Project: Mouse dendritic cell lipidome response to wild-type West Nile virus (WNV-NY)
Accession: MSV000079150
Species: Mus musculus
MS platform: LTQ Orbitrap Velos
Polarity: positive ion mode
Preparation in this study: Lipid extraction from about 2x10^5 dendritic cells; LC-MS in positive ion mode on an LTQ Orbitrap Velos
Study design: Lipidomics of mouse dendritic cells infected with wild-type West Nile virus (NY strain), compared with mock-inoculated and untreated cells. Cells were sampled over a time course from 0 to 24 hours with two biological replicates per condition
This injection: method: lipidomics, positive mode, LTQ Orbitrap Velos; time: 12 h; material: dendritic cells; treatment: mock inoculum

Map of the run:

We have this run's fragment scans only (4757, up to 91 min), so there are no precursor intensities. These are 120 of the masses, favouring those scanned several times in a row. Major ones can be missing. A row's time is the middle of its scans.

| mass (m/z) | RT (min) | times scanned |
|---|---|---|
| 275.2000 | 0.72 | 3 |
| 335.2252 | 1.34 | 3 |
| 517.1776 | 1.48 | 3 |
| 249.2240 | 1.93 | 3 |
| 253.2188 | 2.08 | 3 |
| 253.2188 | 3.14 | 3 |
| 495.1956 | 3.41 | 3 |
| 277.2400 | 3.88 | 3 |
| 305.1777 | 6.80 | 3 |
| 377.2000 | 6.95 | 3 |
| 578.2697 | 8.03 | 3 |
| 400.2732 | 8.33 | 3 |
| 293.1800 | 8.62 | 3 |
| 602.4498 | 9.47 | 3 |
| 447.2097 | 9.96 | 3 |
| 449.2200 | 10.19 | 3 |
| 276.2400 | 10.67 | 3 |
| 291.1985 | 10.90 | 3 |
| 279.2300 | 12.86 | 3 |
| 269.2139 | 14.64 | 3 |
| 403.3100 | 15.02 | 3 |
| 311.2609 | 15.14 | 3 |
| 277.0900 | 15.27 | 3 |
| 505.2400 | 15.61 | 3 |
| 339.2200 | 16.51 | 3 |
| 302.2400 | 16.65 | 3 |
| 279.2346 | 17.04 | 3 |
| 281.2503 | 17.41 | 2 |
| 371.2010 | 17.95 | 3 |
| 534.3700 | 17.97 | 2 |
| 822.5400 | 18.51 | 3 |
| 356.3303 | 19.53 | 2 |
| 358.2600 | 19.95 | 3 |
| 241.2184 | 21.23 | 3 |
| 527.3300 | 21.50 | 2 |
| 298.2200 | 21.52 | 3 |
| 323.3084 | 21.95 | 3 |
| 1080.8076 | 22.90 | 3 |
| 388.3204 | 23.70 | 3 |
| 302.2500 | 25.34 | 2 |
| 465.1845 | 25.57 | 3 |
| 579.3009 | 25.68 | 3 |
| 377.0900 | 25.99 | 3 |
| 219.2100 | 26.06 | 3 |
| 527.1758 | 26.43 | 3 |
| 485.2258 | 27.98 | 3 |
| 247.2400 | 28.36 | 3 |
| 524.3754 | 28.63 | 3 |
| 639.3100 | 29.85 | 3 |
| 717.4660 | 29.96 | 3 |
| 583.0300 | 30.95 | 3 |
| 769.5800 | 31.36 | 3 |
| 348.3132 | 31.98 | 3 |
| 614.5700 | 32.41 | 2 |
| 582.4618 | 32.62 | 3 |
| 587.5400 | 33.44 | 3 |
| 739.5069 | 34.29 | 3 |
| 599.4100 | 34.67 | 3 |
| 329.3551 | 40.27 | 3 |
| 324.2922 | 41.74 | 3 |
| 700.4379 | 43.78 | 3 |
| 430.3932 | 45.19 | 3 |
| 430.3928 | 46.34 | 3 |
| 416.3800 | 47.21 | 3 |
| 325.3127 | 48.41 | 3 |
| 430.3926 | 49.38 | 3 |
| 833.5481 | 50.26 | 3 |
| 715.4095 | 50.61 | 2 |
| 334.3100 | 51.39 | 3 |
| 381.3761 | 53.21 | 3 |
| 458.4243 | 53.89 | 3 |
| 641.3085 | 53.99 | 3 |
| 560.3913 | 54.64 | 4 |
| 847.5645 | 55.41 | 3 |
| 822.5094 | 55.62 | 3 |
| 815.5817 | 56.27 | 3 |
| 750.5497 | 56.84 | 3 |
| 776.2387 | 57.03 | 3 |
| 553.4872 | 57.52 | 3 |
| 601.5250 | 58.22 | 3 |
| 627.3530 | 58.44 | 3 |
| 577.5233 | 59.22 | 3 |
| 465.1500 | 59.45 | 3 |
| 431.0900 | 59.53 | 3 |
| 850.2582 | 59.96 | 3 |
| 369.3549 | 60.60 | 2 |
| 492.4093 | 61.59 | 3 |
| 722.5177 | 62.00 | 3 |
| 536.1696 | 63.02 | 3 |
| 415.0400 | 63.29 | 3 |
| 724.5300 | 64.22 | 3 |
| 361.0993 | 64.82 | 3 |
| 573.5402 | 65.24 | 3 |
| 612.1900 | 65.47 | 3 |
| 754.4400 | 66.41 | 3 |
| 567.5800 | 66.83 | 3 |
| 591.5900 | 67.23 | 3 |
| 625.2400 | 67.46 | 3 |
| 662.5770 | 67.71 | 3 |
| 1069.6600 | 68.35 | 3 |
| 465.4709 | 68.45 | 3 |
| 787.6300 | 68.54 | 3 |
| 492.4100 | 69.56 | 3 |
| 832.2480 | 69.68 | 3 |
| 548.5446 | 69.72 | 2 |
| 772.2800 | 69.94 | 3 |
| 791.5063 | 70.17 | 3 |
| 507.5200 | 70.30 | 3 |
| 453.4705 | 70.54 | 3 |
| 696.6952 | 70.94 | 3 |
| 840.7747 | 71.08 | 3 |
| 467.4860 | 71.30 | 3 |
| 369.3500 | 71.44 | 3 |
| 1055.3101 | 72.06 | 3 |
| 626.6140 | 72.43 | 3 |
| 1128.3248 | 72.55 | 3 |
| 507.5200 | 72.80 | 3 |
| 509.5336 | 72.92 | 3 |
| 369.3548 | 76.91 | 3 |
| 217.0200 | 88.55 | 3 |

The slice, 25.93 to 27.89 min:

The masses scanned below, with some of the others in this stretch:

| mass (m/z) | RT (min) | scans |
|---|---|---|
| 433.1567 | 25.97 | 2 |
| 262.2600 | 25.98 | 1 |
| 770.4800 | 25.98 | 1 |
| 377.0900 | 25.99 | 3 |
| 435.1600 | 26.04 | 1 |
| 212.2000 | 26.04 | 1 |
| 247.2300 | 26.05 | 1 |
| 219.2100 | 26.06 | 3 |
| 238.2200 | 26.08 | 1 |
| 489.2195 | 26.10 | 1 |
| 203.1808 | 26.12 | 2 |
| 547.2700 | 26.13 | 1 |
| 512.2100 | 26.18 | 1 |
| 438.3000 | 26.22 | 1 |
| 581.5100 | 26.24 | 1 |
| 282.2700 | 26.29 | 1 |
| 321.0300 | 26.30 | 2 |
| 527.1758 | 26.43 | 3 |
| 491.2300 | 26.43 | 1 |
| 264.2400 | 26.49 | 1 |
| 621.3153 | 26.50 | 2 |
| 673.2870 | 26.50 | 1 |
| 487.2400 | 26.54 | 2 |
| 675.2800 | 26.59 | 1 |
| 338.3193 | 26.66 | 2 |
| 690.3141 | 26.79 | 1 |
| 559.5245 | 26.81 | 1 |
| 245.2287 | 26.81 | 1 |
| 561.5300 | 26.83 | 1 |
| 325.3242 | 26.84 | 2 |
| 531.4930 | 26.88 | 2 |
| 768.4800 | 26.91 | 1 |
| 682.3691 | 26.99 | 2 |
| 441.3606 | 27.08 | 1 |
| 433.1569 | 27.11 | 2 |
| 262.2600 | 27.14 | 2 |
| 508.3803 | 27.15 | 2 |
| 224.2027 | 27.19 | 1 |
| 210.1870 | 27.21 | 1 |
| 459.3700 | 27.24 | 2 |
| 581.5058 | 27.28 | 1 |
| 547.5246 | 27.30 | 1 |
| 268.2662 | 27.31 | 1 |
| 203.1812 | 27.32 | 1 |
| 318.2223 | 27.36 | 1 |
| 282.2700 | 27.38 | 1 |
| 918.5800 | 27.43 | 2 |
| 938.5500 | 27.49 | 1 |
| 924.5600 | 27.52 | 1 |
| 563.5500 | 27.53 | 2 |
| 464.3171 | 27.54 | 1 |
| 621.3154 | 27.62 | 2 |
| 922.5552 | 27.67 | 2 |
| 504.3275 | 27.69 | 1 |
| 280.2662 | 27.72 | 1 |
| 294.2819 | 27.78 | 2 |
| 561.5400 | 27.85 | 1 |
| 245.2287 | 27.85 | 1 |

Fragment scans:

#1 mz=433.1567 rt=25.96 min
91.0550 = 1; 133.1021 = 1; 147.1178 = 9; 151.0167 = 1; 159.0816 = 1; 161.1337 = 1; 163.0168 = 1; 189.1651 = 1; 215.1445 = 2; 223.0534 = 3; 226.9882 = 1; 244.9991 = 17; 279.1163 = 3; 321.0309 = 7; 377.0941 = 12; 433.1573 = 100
Neutral losses: C4H8 to 377.0941. Low-mass fragments fit 161.1337 C12H17+, 147.1178 C11H15+. Formula candidates: C19H31O7P2+ 0.12. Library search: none.

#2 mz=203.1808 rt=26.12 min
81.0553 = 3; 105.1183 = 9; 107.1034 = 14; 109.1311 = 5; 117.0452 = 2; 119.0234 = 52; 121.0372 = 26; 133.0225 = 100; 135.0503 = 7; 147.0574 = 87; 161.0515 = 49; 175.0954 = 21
Ion formula C15H23+; adduct and structure open. This scan alone may not settle the call. Some main peaks are unassigned, so the spectrum may be mixed.

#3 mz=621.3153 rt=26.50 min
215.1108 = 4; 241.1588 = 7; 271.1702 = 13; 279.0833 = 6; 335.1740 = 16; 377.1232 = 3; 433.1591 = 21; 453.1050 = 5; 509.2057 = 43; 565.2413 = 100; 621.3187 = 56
Ion formula C33H51O7P2+; adduct and structure open. This scan alone may not settle the call. Some main peaks are unassigned, so the spectrum may be mixed.

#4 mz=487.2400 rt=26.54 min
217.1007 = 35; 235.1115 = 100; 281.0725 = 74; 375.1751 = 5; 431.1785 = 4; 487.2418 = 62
Formula candidates: C31H32N2NaO2+ 0.15. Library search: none.

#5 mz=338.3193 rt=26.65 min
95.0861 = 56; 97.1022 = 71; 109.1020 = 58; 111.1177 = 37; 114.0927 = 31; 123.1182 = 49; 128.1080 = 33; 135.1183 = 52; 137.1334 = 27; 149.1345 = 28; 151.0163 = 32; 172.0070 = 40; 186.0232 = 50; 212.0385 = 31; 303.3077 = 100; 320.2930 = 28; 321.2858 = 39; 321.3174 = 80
Low-mass fragments fit 137.1334 C10H17+, 135.1183 C10H15+, 128.1080 C7H14NO+, 123.1182 C9H15+, 114.0927 C6H12NO+, 111.1177 C8H15+, 109.1020 C8H13+, 97.1022 C7H13+, 95.0861 C7H11+. No confident formula. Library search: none.

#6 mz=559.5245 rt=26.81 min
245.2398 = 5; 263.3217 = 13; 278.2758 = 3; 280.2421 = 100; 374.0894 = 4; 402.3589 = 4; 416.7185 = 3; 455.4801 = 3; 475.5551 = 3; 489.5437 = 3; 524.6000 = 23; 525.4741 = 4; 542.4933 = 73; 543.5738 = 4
Ion formula probably C36H67N2O2+. This ion alone may not settle the call.

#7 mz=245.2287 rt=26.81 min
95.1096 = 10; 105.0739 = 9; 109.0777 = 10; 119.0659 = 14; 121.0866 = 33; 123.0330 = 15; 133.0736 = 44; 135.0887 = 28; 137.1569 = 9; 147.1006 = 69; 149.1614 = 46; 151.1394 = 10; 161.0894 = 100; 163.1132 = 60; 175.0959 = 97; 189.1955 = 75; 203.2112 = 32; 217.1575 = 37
Ion formula C18H29+; adduct and structure open. This scan alone may not settle the call. Some main peaks are unassigned, so the spectrum may be mixed.

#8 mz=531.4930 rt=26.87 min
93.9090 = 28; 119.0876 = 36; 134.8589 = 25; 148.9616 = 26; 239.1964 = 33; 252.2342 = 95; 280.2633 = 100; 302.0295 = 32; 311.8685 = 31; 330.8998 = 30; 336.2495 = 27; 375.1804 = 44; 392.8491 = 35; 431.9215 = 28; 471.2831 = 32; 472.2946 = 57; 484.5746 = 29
Ion formula probably C34H63N2O2+. This scan alone may not settle the call.

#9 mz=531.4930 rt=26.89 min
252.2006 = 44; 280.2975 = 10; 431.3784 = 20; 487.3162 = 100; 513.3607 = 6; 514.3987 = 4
Ion formula probably C34H63N2O2+. This scan alone may not settle the call. Some main peaks are unassigned, so the spectrum may be mixed.

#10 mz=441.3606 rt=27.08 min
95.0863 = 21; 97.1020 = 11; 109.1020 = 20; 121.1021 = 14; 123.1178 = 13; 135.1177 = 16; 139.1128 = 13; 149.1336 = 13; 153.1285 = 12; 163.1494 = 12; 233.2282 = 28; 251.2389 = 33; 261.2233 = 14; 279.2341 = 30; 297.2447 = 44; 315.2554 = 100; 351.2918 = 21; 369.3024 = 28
Formula candidates: C26H49O5+ 0.88. The first would be C26H48O5 as [M+H]+. Under C26H49O5+: fragments: 369.3024 C22H41O4+, 351.2918 C22H39O3+, 315.2554 C18H35O4+, 297.2447 C18H33O3+, 279.2341 C18H31O2+, 251.2389 C17H31O+, 233.2282 C17H29+, 163.1494 C12H19+, 153.1285 C10H17O+, 149.1336 C11H17+, 139.1128 C9H15O+, 135.1177 C10H15+, 123.1178 C9H15+, 121.1021 C9H13+, 109.1020 C8H13+, 97.1020 C7H13+, 95.0863 C7H11+. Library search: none.

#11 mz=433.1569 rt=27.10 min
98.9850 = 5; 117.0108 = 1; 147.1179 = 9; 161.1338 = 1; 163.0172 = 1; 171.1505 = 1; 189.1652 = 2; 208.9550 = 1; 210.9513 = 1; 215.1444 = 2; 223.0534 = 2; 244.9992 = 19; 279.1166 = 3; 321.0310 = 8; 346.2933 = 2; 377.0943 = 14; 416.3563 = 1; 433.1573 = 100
Neutral losses: C4H8 to 377.0943. Low-mass fragments fit 171.1505 C9H19N2O+, 161.1338 C12H17+, 147.1179 C11H15+. No confident formula. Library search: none.

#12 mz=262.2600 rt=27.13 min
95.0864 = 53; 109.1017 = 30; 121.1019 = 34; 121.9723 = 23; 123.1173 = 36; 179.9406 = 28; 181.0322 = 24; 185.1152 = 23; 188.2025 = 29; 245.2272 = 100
No confident formula. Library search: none.

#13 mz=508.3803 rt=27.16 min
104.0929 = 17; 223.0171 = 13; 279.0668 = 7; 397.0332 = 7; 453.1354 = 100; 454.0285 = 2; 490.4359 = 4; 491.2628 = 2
Ion formula probably C26H55NO6P+. Some main peaks are unassigned, so the spectrum may be mixed.

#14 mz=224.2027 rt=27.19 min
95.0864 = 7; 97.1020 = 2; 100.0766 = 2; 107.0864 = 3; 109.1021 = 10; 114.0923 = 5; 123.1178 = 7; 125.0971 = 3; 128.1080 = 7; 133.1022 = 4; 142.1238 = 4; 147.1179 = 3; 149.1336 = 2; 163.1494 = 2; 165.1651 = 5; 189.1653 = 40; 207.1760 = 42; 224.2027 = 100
Tentatively the lipid FA 14:2 amide (C14H25NO, [M+H]+). Estimated probability 0.75.
Peaks: 224.2027 precursor; 207.1760 C14H23O+; 189.1653 C14H21+; 165.1651 C12H21+; 163.1494 C12H19+; 149.1336 C11H17+; 147.1179 C11H15+; 142.1238 C8H16NO+; 128.1080 C7H14NO+; 125.0971 C8H13O+; 123.1178 C9H15+; 114.0923 C6H12NO+; 109.1021 C8H13+; 107.0864 C8H11+; 100.0766 C5H10NO+; 97.1020 C7H13+; 95.0864 C7H11+

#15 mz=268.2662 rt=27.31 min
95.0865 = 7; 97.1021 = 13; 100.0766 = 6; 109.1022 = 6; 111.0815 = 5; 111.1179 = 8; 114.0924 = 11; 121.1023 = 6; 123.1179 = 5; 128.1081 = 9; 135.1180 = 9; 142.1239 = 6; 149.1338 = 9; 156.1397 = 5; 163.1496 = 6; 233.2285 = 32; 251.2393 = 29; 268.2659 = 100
Tentatively the lipid FA 17:1 amide (C17H33NO, [M+H]+). Estimated probability 0.60.
Peaks: 268.2659 precursor; 251.2393 C17H31O+; 233.2285 C17H29+; 156.1397 C9H18NO+; 142.1239 C8H16NO+; 135.1180 C10H15+; 128.1081 C7H14NO+; 123.1179 C9H15+; 121.1023 C9H13+; 114.0924 C6H12NO+; 111.1179 C8H15+; 111.0815 C7H11O+; 109.1022 C8H13+; 100.0766 C5H10NO+; 97.1021 C7H13+; 95.0865 C7H11+

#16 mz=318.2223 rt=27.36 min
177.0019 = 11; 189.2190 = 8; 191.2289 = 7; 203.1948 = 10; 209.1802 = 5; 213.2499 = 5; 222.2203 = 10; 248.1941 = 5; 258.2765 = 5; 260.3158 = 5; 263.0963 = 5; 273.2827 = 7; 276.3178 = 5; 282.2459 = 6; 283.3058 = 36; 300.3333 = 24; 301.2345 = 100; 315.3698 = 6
Ion formula probably C18H33KNO+. This ion alone may not settle the call. Some main peaks are unassigned, so the spectrum may be mixed.

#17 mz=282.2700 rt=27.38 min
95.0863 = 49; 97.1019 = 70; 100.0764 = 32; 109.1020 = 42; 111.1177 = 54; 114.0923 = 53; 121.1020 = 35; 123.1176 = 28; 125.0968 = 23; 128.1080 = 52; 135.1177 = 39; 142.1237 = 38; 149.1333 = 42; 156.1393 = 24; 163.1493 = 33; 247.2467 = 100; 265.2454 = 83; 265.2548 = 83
No confident formula. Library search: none.

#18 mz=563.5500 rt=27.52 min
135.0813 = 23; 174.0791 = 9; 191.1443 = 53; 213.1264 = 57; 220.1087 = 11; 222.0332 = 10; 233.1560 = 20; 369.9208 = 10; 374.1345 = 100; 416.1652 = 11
Low-mass fragments fit 174.0791 C8H8N5+, 135.0813 C9H11O+. No confident formula. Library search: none.

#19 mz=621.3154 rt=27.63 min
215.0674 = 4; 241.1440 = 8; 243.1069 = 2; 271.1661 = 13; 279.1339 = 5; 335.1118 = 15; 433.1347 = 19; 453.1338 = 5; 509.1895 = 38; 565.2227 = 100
Ion formula C33H51O7P2+; adduct and structure open. This scan alone may not settle the call.

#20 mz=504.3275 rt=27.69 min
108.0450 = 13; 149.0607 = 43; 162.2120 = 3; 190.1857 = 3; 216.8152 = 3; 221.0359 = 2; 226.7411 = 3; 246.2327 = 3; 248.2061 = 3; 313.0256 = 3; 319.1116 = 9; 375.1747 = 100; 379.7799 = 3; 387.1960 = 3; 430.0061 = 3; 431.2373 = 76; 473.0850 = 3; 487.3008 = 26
Neutral losses: NH3 to 487.3008. Low-mass fragments fit 108.0450 C6H6NO+. Formula candidates: C31H42N3O3+ 0.18. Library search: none.

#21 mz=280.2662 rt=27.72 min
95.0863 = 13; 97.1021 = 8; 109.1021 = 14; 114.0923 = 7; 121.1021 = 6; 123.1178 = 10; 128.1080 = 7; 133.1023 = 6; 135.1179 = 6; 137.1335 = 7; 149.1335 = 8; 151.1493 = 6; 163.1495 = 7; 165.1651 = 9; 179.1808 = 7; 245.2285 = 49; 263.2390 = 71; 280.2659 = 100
Tentatively the lipid FA 18:2 amide (C18H33NO, [M+H]+). Estimated probability 0.65.
Peaks: 280.2659 precursor; 263.2390 C18H31O+; 245.2285 C18H29+; 179.1808 C13H23+; 165.1651 C12H21+; 163.1495 C12H19+; 151.1493 C11H19+; 149.1335 C11H17+; 137.1335 C10H17+; 135.1179 C10H15+; 133.1023 C10H13+; 128.1080 C7H14NO+; 123.1178 C9H15+; 121.1021 C9H13+; 114.0923 C6H12NO+; 109.1021 C8H13+; 97.1021 C7H13+; 95.0863 C7H11+

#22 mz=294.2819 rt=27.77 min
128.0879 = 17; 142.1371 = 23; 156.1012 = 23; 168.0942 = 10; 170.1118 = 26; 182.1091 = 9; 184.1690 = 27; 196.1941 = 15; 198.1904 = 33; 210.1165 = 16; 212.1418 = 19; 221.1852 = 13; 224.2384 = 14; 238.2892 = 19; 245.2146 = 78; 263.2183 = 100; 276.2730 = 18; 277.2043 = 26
Ion formula probably C19H36NO+. Some main peaks are unassigned, so the spectrum may be mixed.

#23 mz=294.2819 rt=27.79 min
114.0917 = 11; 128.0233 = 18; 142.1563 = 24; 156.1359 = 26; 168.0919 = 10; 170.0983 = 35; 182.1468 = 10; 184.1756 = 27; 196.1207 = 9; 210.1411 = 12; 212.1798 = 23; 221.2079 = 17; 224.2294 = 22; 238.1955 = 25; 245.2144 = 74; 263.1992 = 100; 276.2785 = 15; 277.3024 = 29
Ion formula C19H36NO+; adduct and structure open. This scan alone may not settle the call. Some main peaks are unassigned, so the spectrum may be mixed.

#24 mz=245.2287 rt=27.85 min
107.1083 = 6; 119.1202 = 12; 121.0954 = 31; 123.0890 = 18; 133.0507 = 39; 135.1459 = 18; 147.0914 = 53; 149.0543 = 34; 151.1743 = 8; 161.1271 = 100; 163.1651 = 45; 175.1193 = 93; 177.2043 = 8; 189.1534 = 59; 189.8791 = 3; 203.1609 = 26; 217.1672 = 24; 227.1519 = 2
Ion formula probably C18H29+. This scan alone may not settle the call. Some main peaks are unassigned, so the spectrum may be mixed.

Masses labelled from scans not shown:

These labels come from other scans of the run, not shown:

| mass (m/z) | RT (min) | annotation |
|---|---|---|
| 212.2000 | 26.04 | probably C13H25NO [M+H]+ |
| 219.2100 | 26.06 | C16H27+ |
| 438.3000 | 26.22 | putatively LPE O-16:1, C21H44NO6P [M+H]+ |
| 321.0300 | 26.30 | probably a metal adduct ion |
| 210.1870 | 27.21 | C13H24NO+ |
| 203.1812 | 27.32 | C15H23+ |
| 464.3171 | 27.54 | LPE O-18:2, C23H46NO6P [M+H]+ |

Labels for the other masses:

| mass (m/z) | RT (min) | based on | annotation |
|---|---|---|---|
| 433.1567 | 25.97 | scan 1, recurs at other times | no label (perhaps background, or a peak's tail) |
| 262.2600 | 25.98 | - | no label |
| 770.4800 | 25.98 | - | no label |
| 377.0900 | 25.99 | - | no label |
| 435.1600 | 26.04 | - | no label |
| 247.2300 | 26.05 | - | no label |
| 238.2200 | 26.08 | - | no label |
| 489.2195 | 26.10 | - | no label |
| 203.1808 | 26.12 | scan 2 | probably C15H23+ (the spectrum may be mixed) |
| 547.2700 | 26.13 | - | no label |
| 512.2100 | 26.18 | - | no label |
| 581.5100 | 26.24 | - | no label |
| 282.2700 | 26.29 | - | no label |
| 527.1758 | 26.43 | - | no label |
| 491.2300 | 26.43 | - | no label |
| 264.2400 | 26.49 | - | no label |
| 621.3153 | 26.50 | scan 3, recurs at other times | probably C33H51O7P2+ (the spectrum may be mixed) (perhaps background, or a peak's tail) |
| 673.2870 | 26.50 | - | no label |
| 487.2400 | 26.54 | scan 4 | no label |
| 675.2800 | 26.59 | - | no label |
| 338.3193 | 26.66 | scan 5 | no label |
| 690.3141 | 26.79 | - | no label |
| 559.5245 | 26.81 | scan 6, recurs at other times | tentatively C36H67N2O2+ (perhaps background, or a peak's tail) |
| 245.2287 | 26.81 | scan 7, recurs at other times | probably C18H29+ (the spectrum may be mixed) (perhaps background, or a peak's tail) |
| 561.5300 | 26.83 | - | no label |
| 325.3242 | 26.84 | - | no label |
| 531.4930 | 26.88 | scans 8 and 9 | tentatively C34H63N2O2+ |
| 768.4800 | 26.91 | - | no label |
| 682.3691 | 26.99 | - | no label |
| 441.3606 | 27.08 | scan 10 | no label |
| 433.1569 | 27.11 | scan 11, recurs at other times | no label (perhaps background, or a peak's tail) |
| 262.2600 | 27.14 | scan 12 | no label |
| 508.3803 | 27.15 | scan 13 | tentatively C26H55NO6P+ (the spectrum may be mixed) |
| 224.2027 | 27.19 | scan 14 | tentatively FA 14:2 amide, C14H25NO [M+H]+ |
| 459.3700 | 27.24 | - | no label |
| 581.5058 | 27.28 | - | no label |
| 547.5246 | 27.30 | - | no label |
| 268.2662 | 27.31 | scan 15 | tentatively FA 17:1 amide, C17H33NO [M+H]+, usually a lab contaminant |
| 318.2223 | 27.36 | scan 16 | tentatively C18H33KNO+ (the spectrum may be mixed) |
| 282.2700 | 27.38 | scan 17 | no label |
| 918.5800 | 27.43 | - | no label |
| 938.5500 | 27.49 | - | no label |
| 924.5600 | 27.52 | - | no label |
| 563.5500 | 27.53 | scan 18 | no label |
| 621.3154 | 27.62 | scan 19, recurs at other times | probably C33H51O7P2+ (perhaps background, or a peak's tail) |
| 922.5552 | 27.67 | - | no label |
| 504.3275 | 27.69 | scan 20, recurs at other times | no label (perhaps background, or a peak's tail) |
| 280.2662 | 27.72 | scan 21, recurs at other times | tentatively FA 18:2 amide, C18H33NO [M+H]+ (perhaps background, or a peak's tail) |
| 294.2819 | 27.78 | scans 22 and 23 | tentatively C19H36NO+ (the spectrum may be mixed) |
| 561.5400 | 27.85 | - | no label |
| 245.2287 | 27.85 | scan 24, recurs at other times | tentatively C18H29+ (the spectrum may be mixed) (perhaps background, or a peak's tail) |